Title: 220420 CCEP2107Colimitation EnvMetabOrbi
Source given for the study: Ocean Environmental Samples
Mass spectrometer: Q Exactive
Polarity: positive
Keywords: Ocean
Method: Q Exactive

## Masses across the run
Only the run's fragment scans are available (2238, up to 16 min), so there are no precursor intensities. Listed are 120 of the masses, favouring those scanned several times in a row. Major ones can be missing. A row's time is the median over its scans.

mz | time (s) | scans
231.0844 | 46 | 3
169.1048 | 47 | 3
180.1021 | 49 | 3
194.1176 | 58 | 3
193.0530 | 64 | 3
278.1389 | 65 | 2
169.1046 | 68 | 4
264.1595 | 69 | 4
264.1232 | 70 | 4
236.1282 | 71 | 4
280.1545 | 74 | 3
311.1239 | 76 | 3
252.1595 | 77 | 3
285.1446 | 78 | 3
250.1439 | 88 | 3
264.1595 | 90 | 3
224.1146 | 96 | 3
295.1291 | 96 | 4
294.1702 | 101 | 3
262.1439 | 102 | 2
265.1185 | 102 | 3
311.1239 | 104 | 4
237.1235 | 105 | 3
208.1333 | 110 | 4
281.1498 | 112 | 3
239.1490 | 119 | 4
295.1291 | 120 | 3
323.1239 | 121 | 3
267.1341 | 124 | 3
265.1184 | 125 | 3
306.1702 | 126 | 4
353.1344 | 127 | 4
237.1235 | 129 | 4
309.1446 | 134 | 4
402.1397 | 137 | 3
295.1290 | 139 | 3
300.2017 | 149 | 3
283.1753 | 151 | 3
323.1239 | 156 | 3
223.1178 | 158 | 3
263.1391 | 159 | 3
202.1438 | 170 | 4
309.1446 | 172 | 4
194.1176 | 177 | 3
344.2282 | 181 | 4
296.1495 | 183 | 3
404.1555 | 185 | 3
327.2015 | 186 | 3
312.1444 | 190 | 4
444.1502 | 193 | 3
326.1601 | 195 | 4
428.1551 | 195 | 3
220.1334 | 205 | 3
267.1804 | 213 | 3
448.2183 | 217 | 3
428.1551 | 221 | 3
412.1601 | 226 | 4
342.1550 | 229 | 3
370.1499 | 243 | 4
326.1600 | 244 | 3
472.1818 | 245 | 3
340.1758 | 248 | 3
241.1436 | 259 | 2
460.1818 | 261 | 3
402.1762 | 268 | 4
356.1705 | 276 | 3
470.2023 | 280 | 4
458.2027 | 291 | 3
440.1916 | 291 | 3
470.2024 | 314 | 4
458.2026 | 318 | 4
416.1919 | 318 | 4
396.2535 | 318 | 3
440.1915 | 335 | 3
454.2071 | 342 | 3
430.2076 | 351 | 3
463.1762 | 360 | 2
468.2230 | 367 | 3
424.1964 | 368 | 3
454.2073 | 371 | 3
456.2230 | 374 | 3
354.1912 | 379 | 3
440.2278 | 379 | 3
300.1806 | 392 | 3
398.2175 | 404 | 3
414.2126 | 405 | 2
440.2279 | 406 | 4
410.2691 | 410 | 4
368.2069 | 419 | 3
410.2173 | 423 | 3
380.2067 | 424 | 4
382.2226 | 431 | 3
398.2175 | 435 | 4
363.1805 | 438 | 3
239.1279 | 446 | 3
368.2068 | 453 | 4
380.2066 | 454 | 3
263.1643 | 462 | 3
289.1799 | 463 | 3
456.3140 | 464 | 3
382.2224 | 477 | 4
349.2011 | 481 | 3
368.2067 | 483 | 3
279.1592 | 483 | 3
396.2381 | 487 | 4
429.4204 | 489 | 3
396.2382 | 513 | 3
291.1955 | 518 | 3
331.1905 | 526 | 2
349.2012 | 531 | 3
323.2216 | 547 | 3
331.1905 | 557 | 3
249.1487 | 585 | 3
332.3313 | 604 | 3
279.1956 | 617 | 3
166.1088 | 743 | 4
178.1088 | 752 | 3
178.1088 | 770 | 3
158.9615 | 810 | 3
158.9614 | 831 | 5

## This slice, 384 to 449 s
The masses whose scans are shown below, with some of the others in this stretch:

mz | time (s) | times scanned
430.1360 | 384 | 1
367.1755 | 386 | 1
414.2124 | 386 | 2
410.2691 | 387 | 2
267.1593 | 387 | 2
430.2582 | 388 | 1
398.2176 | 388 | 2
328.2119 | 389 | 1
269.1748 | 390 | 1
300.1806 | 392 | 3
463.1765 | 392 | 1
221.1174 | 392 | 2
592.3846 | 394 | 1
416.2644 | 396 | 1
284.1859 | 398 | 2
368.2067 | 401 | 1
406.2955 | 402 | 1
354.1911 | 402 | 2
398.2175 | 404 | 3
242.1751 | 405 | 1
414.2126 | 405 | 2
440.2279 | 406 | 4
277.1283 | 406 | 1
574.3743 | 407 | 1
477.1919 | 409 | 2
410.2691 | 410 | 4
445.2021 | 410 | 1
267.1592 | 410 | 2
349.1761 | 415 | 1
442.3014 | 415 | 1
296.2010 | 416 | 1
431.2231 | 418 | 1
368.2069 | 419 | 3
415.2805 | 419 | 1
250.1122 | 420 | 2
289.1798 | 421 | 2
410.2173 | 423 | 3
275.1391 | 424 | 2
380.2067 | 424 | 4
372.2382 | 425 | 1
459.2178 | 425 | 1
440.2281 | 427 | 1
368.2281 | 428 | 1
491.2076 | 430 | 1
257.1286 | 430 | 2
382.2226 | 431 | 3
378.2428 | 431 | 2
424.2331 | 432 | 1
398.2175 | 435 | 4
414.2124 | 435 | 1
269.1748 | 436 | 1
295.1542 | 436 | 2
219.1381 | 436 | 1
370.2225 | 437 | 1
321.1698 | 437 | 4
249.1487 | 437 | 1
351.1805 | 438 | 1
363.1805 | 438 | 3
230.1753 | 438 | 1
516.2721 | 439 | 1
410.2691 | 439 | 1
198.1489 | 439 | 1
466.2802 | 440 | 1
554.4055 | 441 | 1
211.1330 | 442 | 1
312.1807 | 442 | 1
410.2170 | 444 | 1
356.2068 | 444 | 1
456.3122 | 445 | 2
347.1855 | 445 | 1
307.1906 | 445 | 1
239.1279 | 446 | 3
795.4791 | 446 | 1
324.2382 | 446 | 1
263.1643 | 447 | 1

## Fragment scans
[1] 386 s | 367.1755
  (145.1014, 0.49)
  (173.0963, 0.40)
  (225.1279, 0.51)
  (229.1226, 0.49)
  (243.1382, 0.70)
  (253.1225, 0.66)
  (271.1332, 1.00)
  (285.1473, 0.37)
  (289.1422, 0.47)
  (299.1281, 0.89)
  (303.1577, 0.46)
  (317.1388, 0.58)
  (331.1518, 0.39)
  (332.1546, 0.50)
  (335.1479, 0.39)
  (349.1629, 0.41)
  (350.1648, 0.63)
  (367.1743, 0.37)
Ion C19H27O7+, likely [M+H]+ of C19H26O7; structure open. (p = 0.96).
Annotated peaks:
- 173.0963 C12H13O+
- 225.1279 C16H17O+
- 229.1226 C15H17O2+
- 243.1382 C16H19O2+
- 253.1225 C17H17O2+
- 271.1332 C17H19O3+
- 299.1281 C18H19O4+
- 317.1388 C18H21O5+
- 367.1743 C19H27O7+ precursor

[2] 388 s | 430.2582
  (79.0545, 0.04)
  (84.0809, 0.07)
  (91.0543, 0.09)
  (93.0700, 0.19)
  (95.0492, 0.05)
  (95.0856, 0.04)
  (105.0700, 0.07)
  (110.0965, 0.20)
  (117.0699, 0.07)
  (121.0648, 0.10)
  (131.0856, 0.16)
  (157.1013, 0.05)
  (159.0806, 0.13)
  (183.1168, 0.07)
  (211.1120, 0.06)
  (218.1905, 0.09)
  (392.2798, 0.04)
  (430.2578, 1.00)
The ion is C25H36NO5+. (p = 0.97).
Annotated peaks:
- 79.0545 C6H7+
- 84.0809 C5H10N+
- 91.0543 C7H7+
- 93.0700 C7H9+
- 95.0492 C6H7O+
- 95.0856 C7H11+
- 105.0700 C8H9+
- 110.0965 C7H12N+
- 117.0699 C9H9+
- 121.0648 C8H9O+
- 131.0856 C10H11+
- 157.1013 C12H13+
- 159.0806 C11H11O+
- 183.1168 C14H15+
- 211.1120 C15H15O+
- 218.1905 C15H24N+
- 430.2578 C25H36NO5+ precursor

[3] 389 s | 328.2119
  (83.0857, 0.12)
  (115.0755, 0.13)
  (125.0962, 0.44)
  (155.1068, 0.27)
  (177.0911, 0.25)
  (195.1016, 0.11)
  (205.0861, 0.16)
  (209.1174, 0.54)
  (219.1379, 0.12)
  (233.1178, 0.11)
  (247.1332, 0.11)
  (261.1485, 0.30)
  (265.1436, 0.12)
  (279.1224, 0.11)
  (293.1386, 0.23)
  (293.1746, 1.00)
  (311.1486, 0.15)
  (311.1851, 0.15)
The ion is C17H30NO5+. (p = 0.98).
Annotated peaks:
- 83.0857 C6H11+
- 115.0755 C6H11O2+
- 125.0962 C8H13O+
- 155.1068 C9H15O2+
- 177.0911 C11H13O2+
- 195.1016 C11H15O3+
- 209.1174 C12H17O3+
- 219.1379 C14H19O2+
- 233.1178 C14H17O3+
- 247.1332 C15H19O3+
- 261.1485 C16H21O3+
- 265.1436 C15H21O4+
- 293.1746 C17H25O4+ (loss of H2O + NH3)
- 311.1851 C17H27O5+ (loss of NH3)

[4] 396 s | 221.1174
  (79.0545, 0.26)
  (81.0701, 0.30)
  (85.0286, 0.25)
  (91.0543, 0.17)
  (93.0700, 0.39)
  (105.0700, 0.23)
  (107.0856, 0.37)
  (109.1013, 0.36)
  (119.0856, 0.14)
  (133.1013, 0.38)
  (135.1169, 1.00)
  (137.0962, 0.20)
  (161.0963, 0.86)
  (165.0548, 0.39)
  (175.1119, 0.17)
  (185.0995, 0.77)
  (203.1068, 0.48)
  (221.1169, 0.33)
The ion is C13H17O3+. (p = 1.00).
Annotated peaks:
- 79.0545 C6H7+
- 81.0701 C6H9+
- 85.0286 C4H5O2+
- 91.0543 C7H7+
- 93.0700 C7H9+
- 105.0700 C8H9+
- 107.0856 C8H11+
- 109.1013 C8H13+
- 119.0856 C9H11+
- 133.1013 C10H13+ (loss of C3H4O3)
- 135.1169 C10H15+ (loss of C3H2O3)
- 137.0962 C9H13O+ (loss of C4H4O2)
- 161.0963 C11H13O+ (loss of C2H4O2)
- 165.0548 C9H9O3+ (loss of C4H8)
- 175.1119 C12H15O+ (loss of CH2O2)
- 203.1068 C13H15O2+ (loss of H2O)
- 221.1169 C13H17O3+ precursor

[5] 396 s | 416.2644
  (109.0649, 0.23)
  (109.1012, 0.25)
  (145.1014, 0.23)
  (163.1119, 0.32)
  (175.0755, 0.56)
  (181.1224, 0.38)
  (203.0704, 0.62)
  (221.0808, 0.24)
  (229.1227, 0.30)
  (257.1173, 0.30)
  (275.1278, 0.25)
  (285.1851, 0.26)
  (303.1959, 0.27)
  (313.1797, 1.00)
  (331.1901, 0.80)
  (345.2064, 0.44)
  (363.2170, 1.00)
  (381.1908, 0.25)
Best ion formula, uncertain: C21H38NO7+. (p = 0.57).
Annotated peaks:
- 109.0649 C7H9O+
- 109.1012 C8H13+
- 163.1119 C11H15O+
- 175.0755 C11H11O2+
- 181.1224 C11H17O2+
- 203.0704 C12H11O3+
- 221.0808 C12H13O4+
- 285.1851 C19H25O2+
- 303.1959 C19H27O3+
- 313.1797 C20H25O3+
- 331.1901 C20H27O4+
- 345.2064 C21H29O4+
- 363.2170 C21H31O5+ (loss of 2 H2O + NH3)

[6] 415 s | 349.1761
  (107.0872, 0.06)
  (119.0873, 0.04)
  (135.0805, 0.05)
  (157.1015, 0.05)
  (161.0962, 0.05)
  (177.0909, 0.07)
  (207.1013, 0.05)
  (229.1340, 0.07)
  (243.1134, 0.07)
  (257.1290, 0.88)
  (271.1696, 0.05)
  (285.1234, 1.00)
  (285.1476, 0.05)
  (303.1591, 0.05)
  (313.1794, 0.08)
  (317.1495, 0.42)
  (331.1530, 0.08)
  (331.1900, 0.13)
Ion C18H25N2O5+, likely [M+H]+ of C18H24N2O5; structure open. (p = 0.89).
Annotated peaks:
- 135.0805 C9H11O+
- 157.1015 C12H13+
- 161.0962 C11H13O+
- 177.0909 C11H13O2+
- 207.1013 C12H15O3+
- 229.1340 C14H17N2O+
- 243.1134 C14H15N2O2+
- 257.1290 C15H17N2O2+ (loss of C3H8O3)
- 285.1234 C16H17N2O3+
- 317.1495 C17H21N2O4+ (loss of CH4O)

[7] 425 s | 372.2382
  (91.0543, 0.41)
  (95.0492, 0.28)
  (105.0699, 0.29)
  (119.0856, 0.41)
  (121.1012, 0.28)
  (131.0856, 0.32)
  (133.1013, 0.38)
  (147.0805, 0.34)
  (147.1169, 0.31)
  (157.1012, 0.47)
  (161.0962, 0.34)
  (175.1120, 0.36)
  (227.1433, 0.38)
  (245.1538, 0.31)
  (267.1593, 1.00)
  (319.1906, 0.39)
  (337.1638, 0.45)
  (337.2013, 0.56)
Ion C19H34NO6+, likely [M+NH4]+ of C19H30O6; structure open. (p = 0.98).
Annotated peaks:
- 91.0543 C7H7+
- 95.0492 C6H7O+
- 105.0699 C8H9+
- 119.0856 C9H11+
- 121.1012 C9H13+
- 131.0856 C10H11+
- 133.1013 C10H13+
- 147.0805 C10H11O+
- 147.1169 C11H15+
- 157.1012 C12H13+
- 161.0962 C11H13O+
- 175.1120 C12H15O+
- 227.1433 C16H19O+
- 245.1538 C16H21O2+
- 267.1593 C15H23O4+
- 319.1906 C19H27O4+ (loss of 2 H2O + NH3)
- 337.2013 C19H29O5+ (loss of H2O + NH3)

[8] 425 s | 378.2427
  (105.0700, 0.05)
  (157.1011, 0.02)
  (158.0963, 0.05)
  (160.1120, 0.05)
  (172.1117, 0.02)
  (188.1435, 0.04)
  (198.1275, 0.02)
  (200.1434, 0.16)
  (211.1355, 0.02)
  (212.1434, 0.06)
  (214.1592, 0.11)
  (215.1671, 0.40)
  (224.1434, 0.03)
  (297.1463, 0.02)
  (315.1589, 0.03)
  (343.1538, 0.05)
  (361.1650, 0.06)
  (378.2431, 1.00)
Best ion formula, uncertain: C25H32NO2+. (p = 0.88).
Annotated peaks:
- 105.0700 C8H9+
- 157.1011 C12H13+
- 158.0963 C11H12N+
- 160.1120 C11H14N+
- 172.1117 C12H14N+
- 188.1435 C13H18N+
- 198.1275 C14H16N+
- 200.1434 C14H18N+
- 212.1434 C15H18N+
- 214.1592 C15H20N+
- 215.1671 C15H21N+•
- 224.1434 C16H18N+
- 378.2431 C25H32NO2+ precursor

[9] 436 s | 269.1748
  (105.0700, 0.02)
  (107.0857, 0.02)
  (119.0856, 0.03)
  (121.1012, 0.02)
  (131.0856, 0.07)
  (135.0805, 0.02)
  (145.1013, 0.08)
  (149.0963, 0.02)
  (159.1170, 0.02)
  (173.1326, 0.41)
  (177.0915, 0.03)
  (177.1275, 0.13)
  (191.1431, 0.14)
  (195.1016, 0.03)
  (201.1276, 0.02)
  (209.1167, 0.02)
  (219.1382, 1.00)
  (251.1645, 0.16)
Ion C15H25O4+, likely [M+H]+ of C15H24O4; structure open. (p = 0.97).
Annotated peaks:
- 131.0856 C10H11+
- 173.1326 C13H17+
- 177.1275 C12H17O+ (loss of C3H8O3)
- 191.1431 C13H19O+ (loss of C2H6O3)
- 219.1382 C14H19O2+
- 251.1645 C15H23O3+ (loss of H2O)

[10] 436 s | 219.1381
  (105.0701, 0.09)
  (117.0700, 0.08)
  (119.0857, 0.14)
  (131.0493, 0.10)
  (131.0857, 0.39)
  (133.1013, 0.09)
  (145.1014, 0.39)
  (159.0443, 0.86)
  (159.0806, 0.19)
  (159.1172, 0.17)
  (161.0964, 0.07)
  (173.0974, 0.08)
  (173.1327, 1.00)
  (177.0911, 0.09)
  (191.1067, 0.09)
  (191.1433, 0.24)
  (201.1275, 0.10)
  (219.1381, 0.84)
The ion is C14H19O2+. (p = 1.00).
Annotated peaks:
- 105.0701 C8H9+
- 117.0700 C9H9+
- 119.0857 C9H11+
- 131.0493 C9H7O+ (loss of C5H12O)
- 131.0857 C10H11+ (loss of C4H8O2)
- 133.1013 C10H13+ (loss of C4H6O2)
- 159.0806 C11H11O+ (loss of C3H8O)
- 159.1172 C12H15+ (loss of C2H4O2)
- 161.0964 C11H13O+ (loss of C3H6O)
- 173.1327 C13H17+ (loss of CH2O2)
- 177.0911 C11H13O2+ (loss of C3H6)
- 191.1067 C12H15O2+ (loss of C2H4)
- 191.1433 C13H19O+ (loss of CO)
- 201.1275 C14H17O+ (loss of H2O)
- 219.1381 C14H19O2+ precursor

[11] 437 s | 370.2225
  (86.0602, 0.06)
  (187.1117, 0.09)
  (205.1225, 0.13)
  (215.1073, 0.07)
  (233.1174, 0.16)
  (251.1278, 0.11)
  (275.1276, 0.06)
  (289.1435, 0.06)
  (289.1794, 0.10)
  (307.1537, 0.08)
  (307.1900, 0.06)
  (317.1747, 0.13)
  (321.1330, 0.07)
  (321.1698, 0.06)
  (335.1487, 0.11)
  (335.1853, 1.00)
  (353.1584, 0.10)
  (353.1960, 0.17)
Ion C19H32NO6+, likely [M+NH4]+ of C19H28O6; structure open. (p = 0.96).
Annotated peaks:
- 187.1117 C13H15O+
- 205.1225 C13H17O2+
- 251.1278 C14H19O4+
- 275.1276 C16H19O4+
- 289.1435 C17H21O4+
- 289.1794 C18H25O3+
- 307.1537 C17H23O5+
- 307.1900 C18H27O4+ (loss of CH5NO2)
- 317.1747 C19H25O4+ (loss of 2 H2O + NH3)
- 321.1698 C18H25O5+
- 335.1853 C19H27O5+ (loss of H2O + NH3)
- 353.1960 C19H29O6+ (loss of NH3)

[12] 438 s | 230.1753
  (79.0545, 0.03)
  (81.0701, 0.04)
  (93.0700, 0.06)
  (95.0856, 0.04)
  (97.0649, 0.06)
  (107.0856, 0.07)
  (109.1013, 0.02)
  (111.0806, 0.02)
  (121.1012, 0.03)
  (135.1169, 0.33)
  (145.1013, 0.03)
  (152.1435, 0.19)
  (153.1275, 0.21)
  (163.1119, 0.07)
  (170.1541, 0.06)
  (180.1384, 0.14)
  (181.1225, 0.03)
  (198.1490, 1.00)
Ion C12H24NO3+, likely [M+H]+ of C12H23NO3; structure open. (p = 1.00). Class: Fatty Acyls.
Annotated peaks:
- 93.0700 C7H9+
- 97.0649 C6H9O+
- 107.0856 C8H11+
- 135.1169 C10H15+
- 152.1435 C10H18N+ (loss of C2H6O3)
- 153.1275 C10H17O+ (loss of C2H7NO2)
- 163.1119 C11H15O+
- 170.1541 C10H20NO+ (loss of C2H4O2)
- 180.1384 C11H18NO+
- 198.1490 C11H20NO2+ (loss of CH4O)

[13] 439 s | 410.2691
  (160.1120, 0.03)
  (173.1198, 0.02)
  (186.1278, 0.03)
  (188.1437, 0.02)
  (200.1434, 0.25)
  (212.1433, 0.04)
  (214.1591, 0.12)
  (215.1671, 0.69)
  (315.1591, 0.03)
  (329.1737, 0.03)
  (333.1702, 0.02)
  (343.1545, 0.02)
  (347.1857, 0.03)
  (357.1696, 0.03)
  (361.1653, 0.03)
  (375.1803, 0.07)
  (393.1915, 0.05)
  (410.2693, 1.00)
Ion C26H36NO3+, likely [M+H]+ of C26H35NO3; structure open. (p = 0.74).
Annotated peaks:
- 160.1120 C11H14N+
- 186.1278 C13H16N+
- 200.1434 C14H18N+
- 212.1433 C15H18N+
- 214.1591 C15H20N+
- 215.1671 C15H21N+•
- 410.2693 C26H36NO3+ precursor
Candidates for C26H35NO3 [M+H]+, with the chance of each:
- COC(=O)C=C1CCC2C3CC=C4C=C(N5CCCC5)CCC4(C)C3C(=O)CC12C: 15%
- other: 85%

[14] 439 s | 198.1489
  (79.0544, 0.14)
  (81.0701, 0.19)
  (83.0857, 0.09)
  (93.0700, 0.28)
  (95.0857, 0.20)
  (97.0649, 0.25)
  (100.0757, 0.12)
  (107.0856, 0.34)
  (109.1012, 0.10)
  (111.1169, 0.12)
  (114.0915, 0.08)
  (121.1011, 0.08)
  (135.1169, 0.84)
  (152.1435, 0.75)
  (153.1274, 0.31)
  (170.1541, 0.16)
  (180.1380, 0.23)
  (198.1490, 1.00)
The ion is C11H20NO2+. (p = 1.00).
Annotated peaks:
- 79.0544 C6H7+
- 81.0701 C6H9+
- 83.0857 C6H11+
- 93.0700 C7H9+
- 95.0857 C7H11+
- 97.0649 C6H9O+
- 100.0757 C5H10NO+ (loss of C6H10O)
- 107.0856 C8H11+ (loss of C3H9NO2)
- 109.1012 C8H13+ (loss of C3H7NO2)
- 111.1169 C8H15+ (loss of C3H5NO2)
- 114.0915 C6H12NO+ (loss of C5H8O)
- 121.1011 C9H13+ (loss of C2H7NO2)
- 135.1169 C10H15+ (loss of CH5NO2)
- 152.1435 C10H18N+ (loss of CH2O2)
- 153.1274 C10H17O+ (loss of CH3NO)
- 170.1541 C10H20NO+ (loss of CO)
- 180.1380 C11H18NO+ (loss of H2O)
- 198.1490 C11H20NO2+ precursor

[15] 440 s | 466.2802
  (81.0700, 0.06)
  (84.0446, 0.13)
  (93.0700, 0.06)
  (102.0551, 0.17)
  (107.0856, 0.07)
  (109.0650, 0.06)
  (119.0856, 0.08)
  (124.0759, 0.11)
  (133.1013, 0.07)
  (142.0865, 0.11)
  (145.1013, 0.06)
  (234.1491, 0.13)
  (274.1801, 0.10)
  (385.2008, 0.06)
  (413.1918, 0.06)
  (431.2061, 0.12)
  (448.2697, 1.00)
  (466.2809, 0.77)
The ion is C25H40NO7+. (p = 1.00).
Annotated peaks:
- 81.0700 C6H9+
- 84.0446 C4H6NO+
- 93.0700 C7H9+
- 102.0551 C4H8NO2+
- 107.0856 C8H11+
- 109.0650 C7H9O+
- 119.0856 C9H11+
- 124.0759 C7H10NO+
- 133.1013 C10H13+
- 142.0865 C7H12NO2+
- 234.1491 C14H20NO2+
- 274.1801 C17H24NO2+
- 385.2008 C23H29O5+
- 448.2697 C25H38NO6+ (loss of H2O)
- 466.2809 C25H40NO7+ precursor

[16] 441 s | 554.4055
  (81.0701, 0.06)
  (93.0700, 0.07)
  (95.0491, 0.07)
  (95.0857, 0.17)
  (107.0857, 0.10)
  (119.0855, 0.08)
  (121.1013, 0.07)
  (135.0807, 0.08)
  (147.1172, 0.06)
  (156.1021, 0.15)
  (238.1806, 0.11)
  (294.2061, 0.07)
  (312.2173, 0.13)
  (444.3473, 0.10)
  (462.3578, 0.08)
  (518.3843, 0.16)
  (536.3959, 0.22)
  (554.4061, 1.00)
The ion is C31H56NO7+. (p = 0.91).
Annotated peaks:
- 81.0701 C6H9+
- 93.0700 C7H9+
- 95.0491 C6H7O+
- 95.0857 C7H11+
- 107.0857 C8H11+
- 119.0855 C9H11+
- 121.1013 C9H13+
- 135.0807 C9H11O+
- 147.1172 C11H15+
- 156.1021 C8H14NO2+
- 238.1806 C14H24NO2+
- 294.2061 C17H28NO3+
- 312.2173 C17H30NO4+
- 444.3473 C28H46NO3+
- 462.3578 C28H48NO4+ (loss of C3H8O3)
- 518.3843 C31H52NO5+ (loss of 2 H2O)
- 536.3959 C31H54NO6+ (loss of H2O)
- 554.4061 C31H56NO7+ precursor

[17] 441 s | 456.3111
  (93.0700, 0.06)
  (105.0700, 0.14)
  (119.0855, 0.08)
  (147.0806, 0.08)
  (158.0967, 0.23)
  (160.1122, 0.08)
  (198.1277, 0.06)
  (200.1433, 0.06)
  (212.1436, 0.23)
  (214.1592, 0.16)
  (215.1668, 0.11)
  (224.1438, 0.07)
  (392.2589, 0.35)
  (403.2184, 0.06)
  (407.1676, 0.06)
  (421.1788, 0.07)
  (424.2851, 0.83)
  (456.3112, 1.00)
The ion is C28H42NO4+. (p = 0.97).
Annotated peaks:
- 93.0700 C7H9+
- 105.0700 C8H9+
- 119.0855 C9H11+
- 147.0806 C10H11O+
- 158.0967 C11H12N+
- 160.1122 C11H14N+
- 198.1277 C14H16N+
- 200.1433 C14H18N+
- 212.1436 C15H18N+
- 214.1592 C15H20N+
- 215.1668 C15H21N+•
- 224.1438 C16H18N+
- 392.2589 C26H34NO2+
- 424.2851 C27H38NO3+ (loss of CH4O)
- 456.3112 C28H42NO4+ precursor

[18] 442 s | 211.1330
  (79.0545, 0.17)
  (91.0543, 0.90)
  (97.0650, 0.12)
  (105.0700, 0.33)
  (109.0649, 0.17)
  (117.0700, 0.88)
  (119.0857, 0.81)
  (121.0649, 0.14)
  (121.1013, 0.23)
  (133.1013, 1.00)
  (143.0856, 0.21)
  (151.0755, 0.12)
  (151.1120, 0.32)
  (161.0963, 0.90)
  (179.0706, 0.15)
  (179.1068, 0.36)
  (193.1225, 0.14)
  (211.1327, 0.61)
Ion C12H19O3+, likely [M+H]+ of C12H18O3; structure open. (p = 0.77).
Annotated peaks:
- 79.0545 C6H7+
- 91.0543 C7H7+
- 97.0650 C6H9O+
- 105.0700 C8H9+
- 109.0649 C7H9O+
- 117.0700 C9H9+
- 119.0857 C9H11+ (loss of C3H8O3)
- 121.0649 C8H9O+ (loss of C4H10O2)
- 121.1013 C9H13+ (loss of C3H6O3)
- 133.1013 C10H13+ (loss of C2H6O3)
- 143.0856 C11H11+
- 151.0755 C9H11O2+ (loss of C3H8O)
- 151.1120 C10H15O+ (loss of C2H4O2)
- 161.0963 C11H13O+
- 179.1068 C11H15O2+ (loss of CH4O)
- 193.1225 C12H17O2+ (loss of H2O)
- 211.1327 C12H19O3+ precursor

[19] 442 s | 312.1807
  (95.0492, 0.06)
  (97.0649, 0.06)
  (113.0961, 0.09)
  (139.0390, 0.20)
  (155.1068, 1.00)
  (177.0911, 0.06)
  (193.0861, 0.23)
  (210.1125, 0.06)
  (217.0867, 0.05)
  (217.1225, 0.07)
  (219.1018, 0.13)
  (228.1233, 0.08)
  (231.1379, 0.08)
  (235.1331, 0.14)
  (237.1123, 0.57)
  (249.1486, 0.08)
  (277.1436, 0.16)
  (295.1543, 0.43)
Ion C16H26NO5+, likely [M+NH4]+ of C16H22O5; structure open. (p = 0.99).
Annotated peaks:
- 95.0492 C6H7O+
- 97.0649 C6H9O+
- 113.0961 C7H13O+
- 139.0390 C7H7O3+
- 155.1068 C9H15O2+
- 177.0911 C11H13O2+
- 193.0861 C11H13O3+
- 210.1125 C11H16NO3+
- 217.0867 C13H13O3+
- 217.1225 C14H17O2+
- 219.1018 C13H15O3+
- 228.1233 C11H18NO4+ (loss of C5H8O)
- 231.1379 C15H19O2+
- 235.1331 C14H19O3+ (loss of C2H7NO2)
- 237.1123 C13H17O4+ (loss of C3H9NO)
- 249.1486 C15H21O3+ (loss of CH5NO2)
- 277.1436 C16H21O4+ (loss of H2O + NH3)
- 295.1543 C16H23O5+ (loss of NH3)

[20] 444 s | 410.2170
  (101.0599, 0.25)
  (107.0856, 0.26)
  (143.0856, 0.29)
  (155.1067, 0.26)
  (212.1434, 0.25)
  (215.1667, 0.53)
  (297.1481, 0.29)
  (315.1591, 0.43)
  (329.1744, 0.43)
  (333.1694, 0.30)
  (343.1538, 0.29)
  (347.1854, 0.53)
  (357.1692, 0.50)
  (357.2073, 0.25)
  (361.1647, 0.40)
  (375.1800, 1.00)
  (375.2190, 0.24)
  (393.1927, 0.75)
The ion is C21H32NO7+. (p = 0.91).
Annotated peaks:
- 101.0599 C5H9O2+
- 107.0856 C8H11+
- 143.0856 C11H11+
- 155.1067 C9H15O2+
- 212.1434 C15H18N+
- 215.1667 C15H21N+•
- 297.1481 C19H21O3+
- 315.1591 C19H23O4+
- 329.1744 C20H25O4+
- 333.1694 C19H25O5+ (loss of C2H7NO2)
- 343.1538 C20H23O5+
- 347.1854 C20H27O5+ (loss of CH5NO2)
- 357.1692 C21H25O5+ (loss of 2 H2O + NH3)
- 361.1647 C20H25O6+
- 375.1800 C21H27O6+ (loss of H2O + NH3)

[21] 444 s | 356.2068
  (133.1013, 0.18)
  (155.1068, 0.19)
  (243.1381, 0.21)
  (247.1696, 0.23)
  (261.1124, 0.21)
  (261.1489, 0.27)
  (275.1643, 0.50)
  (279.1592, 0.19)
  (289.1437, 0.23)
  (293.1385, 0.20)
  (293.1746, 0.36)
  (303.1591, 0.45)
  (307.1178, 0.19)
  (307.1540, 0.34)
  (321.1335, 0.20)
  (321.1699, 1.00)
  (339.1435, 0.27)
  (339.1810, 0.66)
Ion C18H30NO6+, likely [M+NH4]+ of C18H26O6; structure open. (p = 0.97).
Annotated peaks:
- 133.1013 C10H13+
- 155.1068 C9H15O2+
- 243.1381 C16H19O2+
- 247.1696 C16H23O2+
- 261.1124 C15H17O4+
- 261.1489 C16H21O3+
- 275.1643 C17H23O3+
- 279.1592 C16H23O4+ (loss of C2H7NO2)
- 289.1437 C17H21O4+
- 293.1385 C16H21O5+
- 293.1746 C17H25O4+ (loss of CH5NO2)
- 303.1591 C18H23O4+ (loss of 2 H2O + NH3)
- 307.1540 C17H23O5+
- 321.1699 C18H25O5+ (loss of H2O + NH3)
- 339.1810 C18H27O6+ (loss of NH3)

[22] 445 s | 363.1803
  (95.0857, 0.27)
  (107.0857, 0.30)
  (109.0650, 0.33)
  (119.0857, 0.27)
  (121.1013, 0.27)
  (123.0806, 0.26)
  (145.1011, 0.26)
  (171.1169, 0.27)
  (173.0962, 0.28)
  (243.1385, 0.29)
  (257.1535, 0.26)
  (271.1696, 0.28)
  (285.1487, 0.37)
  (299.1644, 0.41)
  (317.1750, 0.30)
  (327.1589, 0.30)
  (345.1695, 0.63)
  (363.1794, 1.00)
The ion is C20H27O6+. (p = 1.00).
Annotated peaks:
- 95.0857 C7H11+
- 107.0857 C8H11+
- 109.0650 C7H9O+
- 119.0857 C9H11+
- 121.1013 C9H13+
- 123.0806 C8H11O+
- 171.1169 C13H15+
- 173.0962 C12H13O+
- 243.1385 C16H19O2+
- 257.1535 C17H21O2+
- 271.1696 C18H23O2+ (loss of C2H4O4)
- 285.1487 C18H21O3+ (loss of C2H6O3)
- 299.1644 C19H23O3+ (loss of CH2O2 + H2O)
- 317.1750 C19H25O4+ (loss of CH2O2)
- 327.1589 C20H23O4+ (loss of 2 H2O)
- 345.1695 C20H25O5+ (loss of H2O)
- 363.1794 C20H27O6+ precursor

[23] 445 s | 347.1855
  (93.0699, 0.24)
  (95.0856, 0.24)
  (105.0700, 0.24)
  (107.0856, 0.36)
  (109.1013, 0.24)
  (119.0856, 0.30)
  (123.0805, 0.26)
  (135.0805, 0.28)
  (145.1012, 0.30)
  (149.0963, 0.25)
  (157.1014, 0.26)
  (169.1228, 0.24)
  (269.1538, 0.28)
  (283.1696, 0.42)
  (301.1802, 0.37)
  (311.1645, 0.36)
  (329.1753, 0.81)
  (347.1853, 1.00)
The ion is C20H27O5+. (p = 1.00).
Annotated peaks:
- 93.0699 C7H9+
- 95.0856 C7H11+
- 105.0700 C8H9+
- 107.0856 C8H11+
- 109.1013 C8H13+
- 119.0856 C9H11+
- 123.0805 C8H11O+
- 135.0805 C9H11O+
- 149.0963 C10H13O+
- 157.1014 C12H13+
- 169.1228 C10H17O2+
- 269.1538 C18H21O2+ (loss of C2H6O3)
- 283.1696 C19H23O2+ (loss of CH2O2 + H2O)
- 301.1802 C19H25O3+ (loss of CH2O2)
- 311.1645 C20H23O3+ (loss of 2 H2O)
- 329.1753 C20H25O4+ (loss of H2O)
- 347.1853 C20H27O5+ precursor

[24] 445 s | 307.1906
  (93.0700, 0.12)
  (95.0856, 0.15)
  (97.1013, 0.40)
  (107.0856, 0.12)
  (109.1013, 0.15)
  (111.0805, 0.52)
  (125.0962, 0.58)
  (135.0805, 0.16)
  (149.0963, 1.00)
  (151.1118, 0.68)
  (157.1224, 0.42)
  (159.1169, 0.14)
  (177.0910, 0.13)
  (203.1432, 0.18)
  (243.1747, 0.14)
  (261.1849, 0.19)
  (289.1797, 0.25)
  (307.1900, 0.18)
The ion is C18H27O4+. (p = 1.00).
Annotated peaks:
- 93.0700 C7H9+
- 95.0856 C7H11+
- 97.1013 C7H13+
- 107.0856 C8H11+
- 109.1013 C8H13+
- 111.0805 C7H11O+
- 125.0962 C8H13O+
- 135.0805 C9H11O+
- 149.0963 C10H13O+
- 151.1118 C10H15O+
- 157.1224 C9H17O2+
- 159.1169 C12H15+
- 177.0910 C11H13O2+
- 203.1432 C14H19O+
- 243.1747 C17H23O+ (loss of CH2O2 + H2O)
- 261.1849 C17H25O2+ (loss of CH2O2)
- 289.1797 C18H25O3+ (loss of H2O)
- 307.1900 C18H27O4+ precursor

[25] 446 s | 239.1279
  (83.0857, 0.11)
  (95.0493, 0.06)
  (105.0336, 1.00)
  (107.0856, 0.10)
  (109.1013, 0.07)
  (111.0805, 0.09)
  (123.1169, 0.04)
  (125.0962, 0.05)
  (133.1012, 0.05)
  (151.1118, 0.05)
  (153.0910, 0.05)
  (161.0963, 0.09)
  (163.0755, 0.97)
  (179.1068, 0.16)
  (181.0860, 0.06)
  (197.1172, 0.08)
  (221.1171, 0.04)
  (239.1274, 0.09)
Ion C13H19O4+, likely [M+H]+ of C13H18O4; structure open. (p = 0.98).
Annotated peaks:
- 83.0857 C6H11+
- 95.0493 C6H7O+
- 105.0336 C7H5O+
- 107.0856 C8H11+
- 109.1013 C8H13+
- 111.0805 C7H11O+
- 123.1169 C9H15+
- 125.0962 C8H13O+
- 133.1012 C10H13+
- 151.1118 C10H15O+ (loss of C3H4O3)
- 153.0910 C9H13O2+ (loss of C4H6O2)
- 161.0963 C11H13O+ (loss of C2H6O3)
- 163.0755 C10H11O2+ (loss of C3H8O2)
- 179.1068 C11H15O2+ (loss of C2H4O2)
- 181.0860 C10H13O3+ (loss of C3H6O)
- 197.1172 C11H17O3+ (loss of C2H2O)
- 221.1171 C13H17O3+ (loss of H2O)
- 239.1274 C13H19O4+ precursor

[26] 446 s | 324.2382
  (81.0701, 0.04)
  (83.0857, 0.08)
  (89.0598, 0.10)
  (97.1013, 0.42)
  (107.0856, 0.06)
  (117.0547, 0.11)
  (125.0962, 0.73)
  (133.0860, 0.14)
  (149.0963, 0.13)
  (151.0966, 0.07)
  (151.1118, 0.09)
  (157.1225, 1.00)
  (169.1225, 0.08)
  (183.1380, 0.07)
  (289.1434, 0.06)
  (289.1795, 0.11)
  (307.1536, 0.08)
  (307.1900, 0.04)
Ion C15H34NO6+, likely [M+NH4]+ of C15H30O6; structure open. (p = 0.99).
Annotated peaks:
- 83.0857 C6H11+
- 89.0598 C4H9O2+
- 97.1013 C7H13+
- 107.0856 C8H11+
- 117.0547 C5H9O3+
- 125.0962 C8H13O+
- 133.0860 C6H13O3+
- 149.0963 C10H13O+
- 151.0966 C6H15O4+
- 151.1118 C10H15O+
- 157.1225 C9H17O2+
- 169.1225 C10H17O2+

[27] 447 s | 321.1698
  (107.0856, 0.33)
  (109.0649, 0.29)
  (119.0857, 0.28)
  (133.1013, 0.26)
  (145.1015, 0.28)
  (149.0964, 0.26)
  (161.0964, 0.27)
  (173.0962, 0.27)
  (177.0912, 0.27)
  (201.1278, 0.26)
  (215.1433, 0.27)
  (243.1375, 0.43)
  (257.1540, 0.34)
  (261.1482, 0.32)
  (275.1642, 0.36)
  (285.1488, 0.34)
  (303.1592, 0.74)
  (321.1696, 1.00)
The ion is C18H25O5+. (p = 1.00).
Annotated peaks:
- 107.0856 C8H11+
- 109.0649 C7H9O+
- 119.0857 C9H11+
- 133.1013 C10H13+
- 149.0964 C10H13O+
- 161.0964 C11H13O+
- 173.0962 C12H13O+
- 177.0912 C11H13O2+
- 201.1278 C14H17O+
- 215.1433 C15H19O+
- 243.1375 C16H19O2+ (loss of C2H6O3)
- 257.1540 C17H21O2+ (loss of CH2O2 + H2O)
- 261.1482 C16H21O3+ (loss of C2H4O2)
- 275.1642 C17H23O3+ (loss of CH2O2)
- 285.1488 C18H21O3+ (loss of 2 H2O)
- 303.1592 C18H23O4+ (loss of H2O)
- 321.1696 C18H25O5+ precursor

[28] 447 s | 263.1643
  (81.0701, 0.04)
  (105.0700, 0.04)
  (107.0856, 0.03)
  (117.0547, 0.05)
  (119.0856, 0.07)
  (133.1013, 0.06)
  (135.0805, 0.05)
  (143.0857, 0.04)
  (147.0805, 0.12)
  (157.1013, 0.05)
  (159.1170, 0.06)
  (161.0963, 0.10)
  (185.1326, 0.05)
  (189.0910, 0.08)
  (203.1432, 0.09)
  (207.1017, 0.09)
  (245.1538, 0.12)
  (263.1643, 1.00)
The ion is C16H23O3+. (p = 1.00).
Annotated peaks:
- 81.0701 C6H9+
- 105.0700 C8H9+
- 107.0856 C8H11+
- 117.0547 C5H9O3+
- 119.0856 C9H11+
- 133.1013 C10H13+
- 135.0805 C9H11O+
- 143.0857 C11H11+
- 147.0805 C10H11O+
- 157.1013 C12H13+
- 159.1170 C12H15+
- 161.0963 C11H13O+
- 185.1326 C14H17+ (loss of C2H6O3)
- 189.0910 C12H13O2+ (loss of C4H10O)
- 203.1432 C14H19O+ (loss of C2H4O2)
- 207.1017 C12H15O3+ (loss of C4H8)
- 245.1538 C16H21O2+ (loss of H2O)
- 263.1643 C16H23O3+ precursor

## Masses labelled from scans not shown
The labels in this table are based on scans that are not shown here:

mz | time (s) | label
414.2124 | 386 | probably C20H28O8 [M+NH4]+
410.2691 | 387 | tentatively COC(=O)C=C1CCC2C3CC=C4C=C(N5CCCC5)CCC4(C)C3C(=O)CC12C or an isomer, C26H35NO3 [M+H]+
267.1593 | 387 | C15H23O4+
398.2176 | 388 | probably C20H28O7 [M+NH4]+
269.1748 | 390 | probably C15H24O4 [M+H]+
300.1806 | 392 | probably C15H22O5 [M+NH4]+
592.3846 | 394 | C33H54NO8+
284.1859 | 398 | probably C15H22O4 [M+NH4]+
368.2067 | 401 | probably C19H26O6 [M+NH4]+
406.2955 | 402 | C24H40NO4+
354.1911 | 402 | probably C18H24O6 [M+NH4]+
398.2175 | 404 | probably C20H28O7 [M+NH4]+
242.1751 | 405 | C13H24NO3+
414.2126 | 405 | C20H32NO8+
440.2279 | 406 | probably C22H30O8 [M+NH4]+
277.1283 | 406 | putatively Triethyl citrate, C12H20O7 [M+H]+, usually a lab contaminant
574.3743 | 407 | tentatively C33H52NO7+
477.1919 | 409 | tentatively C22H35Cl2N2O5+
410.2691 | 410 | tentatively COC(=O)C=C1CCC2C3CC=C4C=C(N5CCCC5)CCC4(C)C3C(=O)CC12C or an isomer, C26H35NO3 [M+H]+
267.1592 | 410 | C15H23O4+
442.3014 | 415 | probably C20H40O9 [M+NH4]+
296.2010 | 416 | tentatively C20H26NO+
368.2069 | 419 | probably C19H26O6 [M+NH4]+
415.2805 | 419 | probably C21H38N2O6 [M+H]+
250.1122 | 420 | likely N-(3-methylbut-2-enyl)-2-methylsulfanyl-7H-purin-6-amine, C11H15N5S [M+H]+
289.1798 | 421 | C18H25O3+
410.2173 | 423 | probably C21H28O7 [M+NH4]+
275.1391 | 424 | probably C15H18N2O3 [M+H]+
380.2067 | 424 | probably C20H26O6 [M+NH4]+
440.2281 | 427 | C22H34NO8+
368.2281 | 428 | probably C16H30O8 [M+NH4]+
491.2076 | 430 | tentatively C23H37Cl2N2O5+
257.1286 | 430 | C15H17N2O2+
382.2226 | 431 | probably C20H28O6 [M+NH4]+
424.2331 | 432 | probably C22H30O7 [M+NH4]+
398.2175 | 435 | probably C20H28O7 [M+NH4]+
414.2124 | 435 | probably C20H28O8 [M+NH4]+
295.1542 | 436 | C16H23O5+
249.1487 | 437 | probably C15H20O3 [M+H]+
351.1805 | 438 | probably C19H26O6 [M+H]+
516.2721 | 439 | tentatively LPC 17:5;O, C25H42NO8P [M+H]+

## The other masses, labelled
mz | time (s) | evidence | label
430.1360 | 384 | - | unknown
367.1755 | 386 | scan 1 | probably C19H26O7 [M+H]+
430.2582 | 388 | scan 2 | C25H36NO5+
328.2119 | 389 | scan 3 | C17H30NO5+
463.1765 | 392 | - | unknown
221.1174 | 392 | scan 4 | C13H17O3+
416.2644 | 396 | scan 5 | tentatively C21H38NO7+
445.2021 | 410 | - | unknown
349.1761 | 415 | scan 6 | probably C18H24N2O5 [M+H]+
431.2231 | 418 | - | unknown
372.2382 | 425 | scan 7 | probably C19H30O6 [M+NH4]+
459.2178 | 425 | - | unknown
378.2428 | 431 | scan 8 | tentatively C25H32NO2+
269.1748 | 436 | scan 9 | probably C15H24O4 [M+H]+
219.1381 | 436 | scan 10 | C14H19O2+
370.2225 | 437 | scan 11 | probably C19H28O6 [M+NH4]+
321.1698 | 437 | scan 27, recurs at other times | C18H25O5+ (perhaps background, or a peak's tail)
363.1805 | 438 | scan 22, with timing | probably [M+H-H2O]+ of the molecule that gives 398.2175 (C20H28O7)
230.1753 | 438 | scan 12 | probably C12H23NO3 [M+H]+
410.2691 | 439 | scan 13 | probably C26H35NO3 [M+H]+
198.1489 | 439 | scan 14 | C11H20NO2+
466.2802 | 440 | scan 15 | C25H40NO7+
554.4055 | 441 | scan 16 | C31H56NO7+
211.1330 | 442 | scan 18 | probably C12H18O3 [M+H]+
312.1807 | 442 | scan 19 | probably C16H22O5 [M+NH4]+
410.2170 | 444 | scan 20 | C21H32NO7+
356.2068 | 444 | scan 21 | probably C18H26O6 [M+NH4]+
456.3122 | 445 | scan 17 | C28H42NO4+
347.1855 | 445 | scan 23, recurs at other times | C20H27O5+ (perhaps background, or a peak's tail)
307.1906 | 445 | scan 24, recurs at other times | C18H27O4+ (perhaps background, or a peak's tail)
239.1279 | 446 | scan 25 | probably C13H18O4 [M+H]+
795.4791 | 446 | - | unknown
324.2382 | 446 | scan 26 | probably C15H30O6 [M+NH4]+
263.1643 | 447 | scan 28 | C16H23O3+

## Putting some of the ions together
- At 435 s, 2 masses probably come from one molecule, C20H28O7: 398.2175 [M+NH4]+ and 363.1805 [M+H-H2O]+.